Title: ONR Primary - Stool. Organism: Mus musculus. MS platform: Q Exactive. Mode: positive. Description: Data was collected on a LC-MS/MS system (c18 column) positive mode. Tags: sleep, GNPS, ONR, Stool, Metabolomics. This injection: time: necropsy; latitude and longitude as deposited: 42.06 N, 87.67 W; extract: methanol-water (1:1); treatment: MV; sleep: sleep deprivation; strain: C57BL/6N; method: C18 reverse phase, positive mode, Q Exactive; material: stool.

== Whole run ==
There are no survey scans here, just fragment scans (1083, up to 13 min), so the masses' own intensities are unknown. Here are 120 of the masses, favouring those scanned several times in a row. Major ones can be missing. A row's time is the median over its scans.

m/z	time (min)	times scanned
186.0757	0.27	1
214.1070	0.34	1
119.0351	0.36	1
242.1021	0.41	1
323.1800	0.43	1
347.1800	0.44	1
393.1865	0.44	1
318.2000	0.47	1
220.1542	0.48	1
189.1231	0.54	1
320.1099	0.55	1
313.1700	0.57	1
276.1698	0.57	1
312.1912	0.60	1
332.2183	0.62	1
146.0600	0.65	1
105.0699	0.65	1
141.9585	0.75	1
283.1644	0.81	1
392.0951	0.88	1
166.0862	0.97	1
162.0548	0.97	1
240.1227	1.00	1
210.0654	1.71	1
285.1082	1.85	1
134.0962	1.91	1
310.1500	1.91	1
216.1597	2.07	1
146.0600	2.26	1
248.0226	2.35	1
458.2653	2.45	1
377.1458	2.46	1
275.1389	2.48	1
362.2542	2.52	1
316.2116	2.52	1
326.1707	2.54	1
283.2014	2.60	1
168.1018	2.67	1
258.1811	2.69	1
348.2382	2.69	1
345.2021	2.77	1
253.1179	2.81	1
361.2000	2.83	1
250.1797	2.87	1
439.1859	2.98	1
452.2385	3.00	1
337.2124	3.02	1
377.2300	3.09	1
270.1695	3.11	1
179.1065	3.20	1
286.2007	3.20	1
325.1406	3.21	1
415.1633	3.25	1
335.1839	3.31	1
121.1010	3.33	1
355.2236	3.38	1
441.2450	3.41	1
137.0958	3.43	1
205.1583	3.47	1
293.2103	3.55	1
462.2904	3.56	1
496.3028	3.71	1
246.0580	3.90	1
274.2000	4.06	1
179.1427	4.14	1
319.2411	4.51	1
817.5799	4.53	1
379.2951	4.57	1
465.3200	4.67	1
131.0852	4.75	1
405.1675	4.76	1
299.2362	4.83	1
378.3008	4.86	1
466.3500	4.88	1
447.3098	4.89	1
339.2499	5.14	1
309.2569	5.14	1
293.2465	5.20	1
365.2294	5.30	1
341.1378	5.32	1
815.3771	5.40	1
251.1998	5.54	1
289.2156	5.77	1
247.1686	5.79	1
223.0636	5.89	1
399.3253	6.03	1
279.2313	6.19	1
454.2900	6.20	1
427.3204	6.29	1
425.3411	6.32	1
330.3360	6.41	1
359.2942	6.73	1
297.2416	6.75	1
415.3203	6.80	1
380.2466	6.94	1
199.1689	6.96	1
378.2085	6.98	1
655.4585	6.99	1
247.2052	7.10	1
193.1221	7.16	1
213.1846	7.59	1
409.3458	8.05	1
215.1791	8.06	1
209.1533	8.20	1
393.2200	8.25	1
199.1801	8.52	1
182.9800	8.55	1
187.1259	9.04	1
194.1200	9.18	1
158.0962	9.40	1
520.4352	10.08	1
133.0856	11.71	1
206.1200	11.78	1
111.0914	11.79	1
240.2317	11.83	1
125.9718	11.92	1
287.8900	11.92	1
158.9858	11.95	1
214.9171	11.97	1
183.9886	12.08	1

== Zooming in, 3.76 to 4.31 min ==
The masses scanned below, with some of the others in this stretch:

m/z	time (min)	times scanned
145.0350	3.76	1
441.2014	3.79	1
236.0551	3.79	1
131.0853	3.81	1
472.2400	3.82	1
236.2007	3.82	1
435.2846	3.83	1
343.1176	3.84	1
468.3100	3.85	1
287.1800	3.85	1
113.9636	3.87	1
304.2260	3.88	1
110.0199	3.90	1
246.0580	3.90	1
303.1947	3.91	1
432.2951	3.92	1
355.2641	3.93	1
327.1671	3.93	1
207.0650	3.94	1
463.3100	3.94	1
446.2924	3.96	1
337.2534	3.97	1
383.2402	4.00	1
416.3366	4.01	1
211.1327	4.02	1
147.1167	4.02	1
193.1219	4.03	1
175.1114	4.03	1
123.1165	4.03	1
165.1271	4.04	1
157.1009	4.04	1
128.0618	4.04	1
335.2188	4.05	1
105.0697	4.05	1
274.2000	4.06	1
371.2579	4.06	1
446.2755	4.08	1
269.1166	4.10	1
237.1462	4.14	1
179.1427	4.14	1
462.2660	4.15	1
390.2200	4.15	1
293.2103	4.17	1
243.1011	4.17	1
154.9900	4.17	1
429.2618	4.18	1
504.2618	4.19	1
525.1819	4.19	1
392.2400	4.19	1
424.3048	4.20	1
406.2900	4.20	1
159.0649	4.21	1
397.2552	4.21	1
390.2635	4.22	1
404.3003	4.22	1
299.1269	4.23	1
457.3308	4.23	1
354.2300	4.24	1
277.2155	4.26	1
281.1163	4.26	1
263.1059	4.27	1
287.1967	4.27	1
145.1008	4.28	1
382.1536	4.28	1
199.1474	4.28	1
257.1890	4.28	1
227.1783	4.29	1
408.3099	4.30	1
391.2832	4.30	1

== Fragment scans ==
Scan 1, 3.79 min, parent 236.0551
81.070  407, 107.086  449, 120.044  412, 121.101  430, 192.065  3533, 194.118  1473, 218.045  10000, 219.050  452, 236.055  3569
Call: C11H10NO5+; most likely C11H9NO5 as [M+H]+. No structure assigned.
Annotated peaks:
- 120.044: C7H6NO+
- 192.065: C10H10NO3+ (CO2 lost)
- 218.045: C11H8NO4+ (H2O lost)
- 236.055: C11H10NO5+ (precursor)

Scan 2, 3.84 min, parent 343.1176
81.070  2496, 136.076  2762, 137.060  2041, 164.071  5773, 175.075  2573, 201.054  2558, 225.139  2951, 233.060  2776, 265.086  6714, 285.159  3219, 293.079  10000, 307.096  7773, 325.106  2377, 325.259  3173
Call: Neutral losses: H2O to 325.106, 2 H2O to 307.096. Low-mass fragments fit 137.060 C8H9O2+, 136.076 C8H10NO+, 81.070 C6H9+. Commonly read as 136.076 (tyrosine immonium), though other structures fit.

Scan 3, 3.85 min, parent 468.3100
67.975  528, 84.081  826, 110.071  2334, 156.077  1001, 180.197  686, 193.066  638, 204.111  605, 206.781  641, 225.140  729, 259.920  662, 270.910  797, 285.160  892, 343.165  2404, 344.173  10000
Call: Tentative composition C29H42NO4+. A better scan would help confirm this. Much of the strong signal is not assigned to this ion.

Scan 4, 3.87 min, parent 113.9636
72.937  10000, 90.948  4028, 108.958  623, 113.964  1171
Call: Probably not a sample metabolite as such: iron adduct ion, FeC2H4NO+.

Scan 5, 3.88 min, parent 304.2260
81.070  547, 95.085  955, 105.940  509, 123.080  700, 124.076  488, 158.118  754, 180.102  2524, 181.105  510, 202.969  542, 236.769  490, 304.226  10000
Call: Tentative composition C19H30NO2+. A better scan would help confirm this.
Annotated peaks:
- 81.070: C6H9+
- 95.085: C7H11+
- 123.080: C8H11O+
- 124.076: C7H10NO+
- 158.118: C8H16NO2+
- 180.102: C10H14NO2+
- 304.226: C19H30NO2+ (precursor)

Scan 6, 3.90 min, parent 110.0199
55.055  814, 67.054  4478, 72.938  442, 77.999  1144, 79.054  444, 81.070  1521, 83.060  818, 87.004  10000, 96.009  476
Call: Unassigned.

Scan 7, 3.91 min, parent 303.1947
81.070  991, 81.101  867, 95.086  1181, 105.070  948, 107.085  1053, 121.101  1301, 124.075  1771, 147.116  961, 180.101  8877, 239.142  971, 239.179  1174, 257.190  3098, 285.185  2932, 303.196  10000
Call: The ion is C19H27O3+. A better scan would help confirm this.
Annotated peaks:
- 81.070: C6H9+
- 95.086: C7H11+
- 105.070: C8H9+
- 107.085: C8H11+
- 121.101: C9H13+
- 147.116: C11H15+
- 239.142: C17H19O+
- 239.179: C18H23+ (CH2O2 + H2O lost)
- 257.190: C18H25O+ (CH2O2 lost)
- 285.185: C19H25O2+ (H2O lost)
- 303.196: C19H27O3+ (precursor)

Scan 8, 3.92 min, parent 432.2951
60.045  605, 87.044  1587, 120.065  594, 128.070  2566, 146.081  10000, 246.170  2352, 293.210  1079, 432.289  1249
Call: Tentative composition C22H42NO7+. A better scan would help confirm this.
Annotated peaks:
- 60.045: C2H6NO+
- 87.044: C4H7O2+
- 120.065: C4H10NO3+
- 128.070: C6H10NO2+
- 146.081: C6H12NO3+
- 246.170: C12H24NO4+

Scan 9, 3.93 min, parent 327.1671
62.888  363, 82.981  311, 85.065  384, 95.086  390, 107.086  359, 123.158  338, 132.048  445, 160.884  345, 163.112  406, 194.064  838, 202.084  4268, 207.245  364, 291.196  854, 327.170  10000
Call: Low-mass fragments fit 163.112 C11H15O+, 107.086 C8H11+, 95.086 C7H11+.

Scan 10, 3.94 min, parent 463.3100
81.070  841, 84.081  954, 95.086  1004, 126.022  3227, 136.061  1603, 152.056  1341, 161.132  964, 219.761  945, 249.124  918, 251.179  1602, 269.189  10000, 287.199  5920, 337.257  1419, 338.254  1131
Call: Low-mass fragments fit 161.132 C12H17+, 95.086 C7H11+, 84.081 C5H10N+, 81.070 C6H9+.

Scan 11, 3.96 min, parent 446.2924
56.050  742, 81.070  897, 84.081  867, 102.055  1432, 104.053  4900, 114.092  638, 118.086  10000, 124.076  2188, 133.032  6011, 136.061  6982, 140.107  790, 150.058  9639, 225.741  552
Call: C23H44NO5S+; most likely C23H43NO5S as [M+H]+. No structure assigned. Likely class: Carboxylic acids and derivatives. A better scan would help confirm this.
Annotated peaks:
- 56.050: C3H6N+
- 81.070: C6H9+
- 84.081: C5H10N+
- 102.055: C4H8NO2+
- 104.053: C4H10NS+
- 114.092: C6H12NO+
- 118.086: C5H12NO2+
- 124.076: C7H10NO+
- 133.032: C5H9O2S+
- 140.107: C8H14NO+
- 150.058: C5H12NO2S+

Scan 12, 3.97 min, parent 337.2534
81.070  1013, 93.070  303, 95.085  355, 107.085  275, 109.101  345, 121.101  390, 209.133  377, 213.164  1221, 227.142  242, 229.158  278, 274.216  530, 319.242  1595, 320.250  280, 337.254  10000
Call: Tentative formulas, best first: C24H33O+ 0.89. Under C24H33O+: assigned ions: 319.242 C24H31+, 229.158 C16H21O+, 227.142 C16H19O+, 213.164 C16H21+, 209.133 C16H17+, 121.101 C9H13+, 109.101 C8H13+, 107.085 C8H11+, 95.085 C7H11+, 93.070 C7H9+, 81.070 C6H9+.

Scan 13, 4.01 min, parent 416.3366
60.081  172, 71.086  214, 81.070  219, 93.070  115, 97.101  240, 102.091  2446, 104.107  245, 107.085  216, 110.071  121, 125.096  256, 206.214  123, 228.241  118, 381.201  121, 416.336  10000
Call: Tentative composition C23H46NO5+.
Annotated peaks:
- 60.081: C3H10N+
- 71.086: C5H11+
- 81.070: C6H9+
- 93.070: C7H9+
- 97.101: C7H13+
- 102.091: C5H12NO+
- 104.107: C5H14NO+
- 107.085: C8H11+
- 125.096: C8H13O+
- 416.336: C23H46NO5+ (precursor)

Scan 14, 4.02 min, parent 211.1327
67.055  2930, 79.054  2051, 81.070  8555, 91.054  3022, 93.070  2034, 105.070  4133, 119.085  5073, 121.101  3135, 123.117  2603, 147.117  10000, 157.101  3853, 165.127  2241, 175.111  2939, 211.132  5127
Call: A weak lead: FA 12:2;O2, C12H20O4, [M+H-H2O]+.
Annotated peaks:
- 67.055: C5H7+
- 79.054: C6H7+
- 81.070: C6H9+
- 91.054: C7H7+
- 93.070: C7H9+
- 105.070: C8H9+
- 119.085: C9H11+ (C3H8O3 lost)
- 121.101: C9H13+ (C3H6O3 lost)
- 123.117: C9H15+ (C3H4O3 lost)
- 147.117: C11H15+ (CH2O2 + H2O lost)
- 157.101: C12H13+ (3 H2O lost)
- 165.127: C11H17O+ (CH2O2 lost)
- 175.111: C12H15O+ (2 H2O lost)
- 211.132: C12H19O3+ (precursor)

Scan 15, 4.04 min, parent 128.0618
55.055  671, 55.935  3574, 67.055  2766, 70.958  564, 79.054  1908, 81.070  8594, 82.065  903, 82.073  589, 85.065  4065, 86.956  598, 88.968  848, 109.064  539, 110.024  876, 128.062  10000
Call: Likely inorganic or metal-containing ion. A better scan would help confirm this.

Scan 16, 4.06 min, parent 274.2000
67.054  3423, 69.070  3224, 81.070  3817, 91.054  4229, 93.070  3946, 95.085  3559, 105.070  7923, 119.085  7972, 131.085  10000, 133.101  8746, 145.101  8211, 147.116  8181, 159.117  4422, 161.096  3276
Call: Tentative composition C14H28NO4+.
Annotated peaks:
- 67.054: C5H7+
- 69.070: C5H9+
- 81.070: C6H9+
- 91.054: C7H7+
- 93.070: C7H9+
- 95.085: C7H11+
- 105.070: C8H9+
- 119.085: C9H11+
- 131.085: C10H11+
- 133.101: C10H13+
- 145.101: C11H13+
- 147.116: C11H15+
- 159.117: C12H15+
- 161.096: C11H13O+

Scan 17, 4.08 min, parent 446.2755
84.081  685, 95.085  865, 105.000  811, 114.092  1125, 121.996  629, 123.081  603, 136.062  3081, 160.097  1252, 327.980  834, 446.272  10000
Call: Low-mass fragments fit 160.097 C7H14NO3+, 136.062 C5H6N5+, 123.081 C8H11O+, 114.092 C6H12NO+, 95.085 C7H11+, 84.081 C5H10N+. Commonly read as 136.062 (protonated adenine), 84.081 (lysine or pipecolate immonium), though other structures fit. Tentative formulas, best first: C23H36N5O4+ 0.08.

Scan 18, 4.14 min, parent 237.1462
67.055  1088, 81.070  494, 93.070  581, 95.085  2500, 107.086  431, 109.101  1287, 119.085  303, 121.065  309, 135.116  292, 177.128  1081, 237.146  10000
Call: Tentative composition C12H22NaO3+. The call may need more than this one scan.
Annotated peaks:
- 67.055: C5H7+
- 81.070: C6H9+
- 93.070: C7H9+
- 95.085: C7H11+
- 107.086: C8H11+
- 109.101: C8H13+
- 119.085: C9H11+
- 121.065: C8H9O+
- 135.116: C10H15+
- 177.128: C12H17O+
- 237.146: C12H22NaO3+ (precursor)

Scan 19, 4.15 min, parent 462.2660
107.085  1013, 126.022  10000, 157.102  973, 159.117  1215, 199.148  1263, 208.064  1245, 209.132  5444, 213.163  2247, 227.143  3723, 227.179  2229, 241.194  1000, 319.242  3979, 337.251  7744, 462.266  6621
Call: Tentative composition C26H40NO4S+.
Annotated peaks:
- 107.085: C8H11+
- 126.022: C2H8NO3S+
- 157.102: C12H13+
- 159.117: C12H15+
- 199.148: C15H19+
- 208.064: C7H14NO4S+
- 209.132: C16H17+
- 213.163: C16H21+
- 227.143: C16H19O+
- 227.179: C17H23+
- 241.194: C18H25+
- 319.242: C24H31+
- 337.251: C24H33O+
- 462.266: C26H40NO4S+ (precursor)

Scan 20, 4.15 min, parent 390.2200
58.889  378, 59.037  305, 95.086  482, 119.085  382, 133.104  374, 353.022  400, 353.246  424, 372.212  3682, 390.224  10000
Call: Low-mass fragments fit 119.085 C9H11+, 95.086 C7H11+.

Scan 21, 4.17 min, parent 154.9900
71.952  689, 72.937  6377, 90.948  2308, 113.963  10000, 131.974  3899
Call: Likely inorganic or metal-containing ion.

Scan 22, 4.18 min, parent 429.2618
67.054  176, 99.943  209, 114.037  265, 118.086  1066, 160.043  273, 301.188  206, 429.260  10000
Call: Tentative composition C24H38NaO5+. A better scan would help confirm this.

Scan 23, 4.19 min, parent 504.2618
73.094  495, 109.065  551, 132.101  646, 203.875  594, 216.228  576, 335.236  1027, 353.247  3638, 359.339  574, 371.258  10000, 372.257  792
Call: The ion is C24H42NO8S+. A better scan would help confirm this.

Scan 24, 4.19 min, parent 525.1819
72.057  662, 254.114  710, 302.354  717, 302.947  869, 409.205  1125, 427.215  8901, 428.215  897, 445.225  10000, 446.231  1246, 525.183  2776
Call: Neutral losses: SO3 to 445.225. Tentative formulas, best first: C22H37O10S2+ 0.12.

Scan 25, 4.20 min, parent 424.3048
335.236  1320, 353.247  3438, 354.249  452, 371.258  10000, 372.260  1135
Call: [M+NH4]+ of C24H38O5; probably 3-Dehydrocholic acid, CC(CCC(=O)O)C1CCC2C3C(O)CC4CC(=O)CCC4(C)C3CC(O)C12C or a near isomer. Likely class: Steroids and steroid derivatives.
Possible structures for C24H38O5 [M+NH4]+ (probability):
- 39% 3-Dehydrocholic acid, CC(CCC(=O)O)C1CCC2C3C(O)CC4CC(=O)CCC4(C)C3CC(O)C12C
- 61% something else
Annotated peaks:
- 335.236: C24H31O+
- 353.247: C24H33O2+
- 371.258: C24H35O3+ (2 H2O + NH3 lost)

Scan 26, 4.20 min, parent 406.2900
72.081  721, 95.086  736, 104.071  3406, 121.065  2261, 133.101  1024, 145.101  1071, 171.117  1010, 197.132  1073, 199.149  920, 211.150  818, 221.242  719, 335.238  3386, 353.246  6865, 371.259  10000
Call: Low-mass fragments fit 171.117 C13H15+, 145.101 C11H13+, 133.101 C10H13+, 121.065 C8H9O+, 104.071 C4H10NO2+, 95.086 C7H11+, 72.081 C4H10N+.

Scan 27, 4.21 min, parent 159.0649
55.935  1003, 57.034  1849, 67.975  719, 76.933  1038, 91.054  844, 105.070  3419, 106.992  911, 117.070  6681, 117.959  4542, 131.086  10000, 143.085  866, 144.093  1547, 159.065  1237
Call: Tentative composition C7H11O4+. A better scan would help confirm this.

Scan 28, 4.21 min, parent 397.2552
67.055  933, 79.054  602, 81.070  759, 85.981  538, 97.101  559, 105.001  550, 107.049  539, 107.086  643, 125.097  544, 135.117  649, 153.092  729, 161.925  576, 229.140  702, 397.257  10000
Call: Tentative composition C20H38NaO6+. This ion alone may not settle the call.
Annotated peaks:
- 67.055: C5H7+
- 79.054: C6H7+
- 81.070: C6H9+
- 97.101: C7H13+
- 107.049: C7H7O+
- 107.086: C8H11+
- 125.097: C8H13O+
- 135.117: C10H15+
- 229.140: C10H22NaO4+
- 397.257: C20H38NaO6+ (precursor)

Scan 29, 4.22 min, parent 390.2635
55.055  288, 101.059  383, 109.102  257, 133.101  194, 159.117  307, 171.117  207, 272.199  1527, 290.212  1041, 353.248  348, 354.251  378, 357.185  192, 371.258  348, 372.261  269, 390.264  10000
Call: Tentative composition C23H36NO4+.
Annotated peaks:
- 55.055: C4H7+
- 101.059: C5H9O2+
- 109.102: C8H13+
- 133.101: C10H13+
- 159.117: C12H15+
- 171.117: C13H15+
- 290.212: C18H28NO2+
- 390.264: C23H36NO4+ (precursor)

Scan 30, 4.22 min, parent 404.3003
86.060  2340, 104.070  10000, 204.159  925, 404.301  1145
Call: A weak lead: CAR 14:0;O2, C21H41NO6, [M+H]+. A better scan would help confirm this.
Annotated peaks:
- 86.060: C4H8NO+
- 104.070: C4H10NO2+
- 204.159: C10H22NO3+
- 404.301: C21H42NO6+ (precursor)

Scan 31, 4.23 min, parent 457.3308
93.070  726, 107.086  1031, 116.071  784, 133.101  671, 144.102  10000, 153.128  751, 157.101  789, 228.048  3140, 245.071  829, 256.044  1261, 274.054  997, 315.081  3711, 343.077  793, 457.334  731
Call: The ion is C29H45O4+. A better scan would help confirm this. Much of the strong signal is not assigned to this ion.

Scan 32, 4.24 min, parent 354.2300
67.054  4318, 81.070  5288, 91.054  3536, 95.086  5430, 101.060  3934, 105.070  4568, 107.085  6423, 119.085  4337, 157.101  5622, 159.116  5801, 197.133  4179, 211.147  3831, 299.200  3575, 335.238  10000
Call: Low-mass fragments fit 159.116 C12H15+, 119.085 C9H11+, 107.085 C8H11+, 105.070 C8H9+, 101.060 C5H9O2+, 95.086 C7H11+, 91.054 C7H7+, 81.070 C6H9+, 67.054 C5H7+. Commonly read as 91.054 (benzyl or tropylium), though other structures fit.

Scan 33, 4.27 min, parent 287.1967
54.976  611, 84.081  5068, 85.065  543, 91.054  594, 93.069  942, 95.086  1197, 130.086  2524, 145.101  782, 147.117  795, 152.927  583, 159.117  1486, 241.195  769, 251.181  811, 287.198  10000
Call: Tentative composition C14H27N2O4+.
Possible structures for C14H26N2O4 [M+H]+ (probability):
- 49% 6-amino-2-(8-oxooctanoylamino)hexanoic acid, NCCCCC(NC(=O)CCCCCCC=O)C(=O)O
- 51% something else
Annotated peaks:
- 84.081: C5H10N+
- 85.065: C5H9O+
- 91.054: C7H7+
- 93.069: C7H9+
- 95.086: C7H11+
- 130.086: C6H12NO2+
- 145.101: C11H13+
- 147.117: C11H15+
- 159.117: C12H15+
- 287.198: C14H27N2O4+ (precursor)

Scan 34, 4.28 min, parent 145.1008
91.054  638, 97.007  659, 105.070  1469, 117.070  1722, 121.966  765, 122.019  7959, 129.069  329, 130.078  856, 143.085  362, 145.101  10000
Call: The ion is C11H13+.

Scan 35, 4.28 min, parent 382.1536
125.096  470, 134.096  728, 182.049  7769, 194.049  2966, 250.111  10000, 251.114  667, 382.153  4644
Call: Likely CSc1nc(NCC=C(C)C)c2ncn(C3OC(CO)C(O)C3O)c2n1 (C16H23N5O4S, [M+H]+). Likely class: Purine nucleosides.
Possible structures for C16H23N5O4S [M+H]+ (probability):
- 74% CSc1nc(NCC=C(C)C)c2ncn(C3OC(CO)C(O)C3O)c2n1
- 26% something else
Annotated peaks:
- 125.096: C8H13O+
- 134.096: C9H12N+
- 182.049: C6H8N5S+
- 250.111: C11H16N5S+
- 382.153: C16H24N5O4S+ (precursor)

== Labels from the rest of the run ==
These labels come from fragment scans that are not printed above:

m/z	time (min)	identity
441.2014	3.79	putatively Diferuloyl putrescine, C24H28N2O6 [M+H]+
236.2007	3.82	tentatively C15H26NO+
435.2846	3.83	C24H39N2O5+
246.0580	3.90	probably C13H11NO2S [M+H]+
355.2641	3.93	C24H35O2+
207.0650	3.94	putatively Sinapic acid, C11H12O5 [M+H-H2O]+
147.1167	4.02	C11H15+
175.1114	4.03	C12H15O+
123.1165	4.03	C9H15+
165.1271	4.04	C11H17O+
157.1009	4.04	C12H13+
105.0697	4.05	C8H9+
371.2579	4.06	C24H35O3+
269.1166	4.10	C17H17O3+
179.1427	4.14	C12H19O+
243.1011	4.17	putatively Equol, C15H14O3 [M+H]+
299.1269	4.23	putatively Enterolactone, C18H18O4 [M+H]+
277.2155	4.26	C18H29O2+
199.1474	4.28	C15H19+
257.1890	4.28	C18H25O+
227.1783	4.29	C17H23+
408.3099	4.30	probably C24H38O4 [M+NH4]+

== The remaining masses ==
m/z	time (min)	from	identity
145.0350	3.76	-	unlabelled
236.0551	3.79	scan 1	probably C11H9NO5 [M+H]+
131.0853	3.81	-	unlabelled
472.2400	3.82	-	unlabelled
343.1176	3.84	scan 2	unlabelled
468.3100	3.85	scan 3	tentatively C29H42NO4+ (the spectrum may be mixed)
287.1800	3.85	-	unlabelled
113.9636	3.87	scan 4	probably an iron adduct ion
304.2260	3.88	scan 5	tentatively C19H30NO2+
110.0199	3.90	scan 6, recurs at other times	unlabelled (perhaps background, or a peak's tail)
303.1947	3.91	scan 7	probably C19H27O3+
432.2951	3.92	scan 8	tentatively C22H42NO7+
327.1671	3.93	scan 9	unlabelled
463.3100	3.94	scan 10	unlabelled
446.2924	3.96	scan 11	probably C23H43NO5S [M+H]+
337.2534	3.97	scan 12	unlabelled
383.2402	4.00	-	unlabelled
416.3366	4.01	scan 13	tentatively C23H46NO5+
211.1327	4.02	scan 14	tentatively FA 12:2;O2, C12H20O4 [M+H-H2O]+
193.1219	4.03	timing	probably [M+H-2H2O]+ of the molecule that gives 211.1327 (tentatively FA 12:2;O2)
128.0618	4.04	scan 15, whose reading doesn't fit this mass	unlabelled
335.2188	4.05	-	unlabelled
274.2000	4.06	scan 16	tentatively C14H28NO4+
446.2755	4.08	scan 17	unlabelled
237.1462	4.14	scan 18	tentatively C12H22NaO3+
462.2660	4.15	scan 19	tentatively C26H40NO4S+
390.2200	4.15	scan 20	unlabelled
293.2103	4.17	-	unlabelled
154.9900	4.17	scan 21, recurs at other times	probably an inorganic or metal-containing ion (perhaps background, or a peak's tail)
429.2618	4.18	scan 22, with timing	probably [M+Na]+ of the molecule that gives 424.3048 (likely 3-Dehydrocholic acid or an isomer)
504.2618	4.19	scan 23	probably C24H42NO8S+
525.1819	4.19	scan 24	unlabelled
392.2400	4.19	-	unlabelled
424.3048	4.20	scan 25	likely 3-Dehydrocholic acid or an isomer, C24H38O5 [M+NH4]+
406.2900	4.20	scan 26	unlabelled
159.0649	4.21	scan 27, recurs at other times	tentatively C7H11O4+ (perhaps background, or a peak's tail)
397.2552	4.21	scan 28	tentatively C20H38NaO6+
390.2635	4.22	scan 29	tentatively C23H36NO4+
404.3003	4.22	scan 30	tentatively CAR 14:0;O2, C21H41NO6 [M+H]+
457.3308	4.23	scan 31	probably C29H45O4+ (the spectrum may be mixed)
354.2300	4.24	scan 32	unlabelled
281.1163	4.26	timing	probably [M+H-H2O]+ of the molecule that gives 299.1269 (putatively Enterolactone)
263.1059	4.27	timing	probably [M+H-2H2O]+ of the molecule that gives 299.1269 (putatively Enterolactone)
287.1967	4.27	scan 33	tentatively C14H27N2O4+
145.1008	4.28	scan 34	probably C11H13+
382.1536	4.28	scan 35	likely CSc1nc(NCC=C(C)C)c2ncn(C3OC(CO)C(O)C3O)c2n1, C16H23N5O4S [M+H]+
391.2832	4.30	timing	probably [M+H]+ of the molecule that gives 408.3099 (C24H38O4)

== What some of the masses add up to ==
- At 4.02 min, 2 masses probably come from one molecule, tentatively FA 12:2;O2 (C12H20O4): 211.1327 [M+H-H2O]+ and 193.1219 [M+H-2H2O]+.
- At 4.20 min, 2 masses probably come from one molecule, likely 3-Dehydrocholic acid or an isomer (C24H38O5): 424.3048 [M+NH4]+ and 429.2618 [M+Na]+.
- At 4.23 min, 3 masses probably come from one molecule, putatively Enterolactone (C18H18O4): 299.1269 [M+H]+, 281.1163 [M+H-H2O]+ and 263.1059 [M+H-2H2O]+.
- At 4.30 min, 2 masses probably come from one molecule, C24H38O4: 408.3099 [M+NH4]+ and 391.2832 [M+H]+.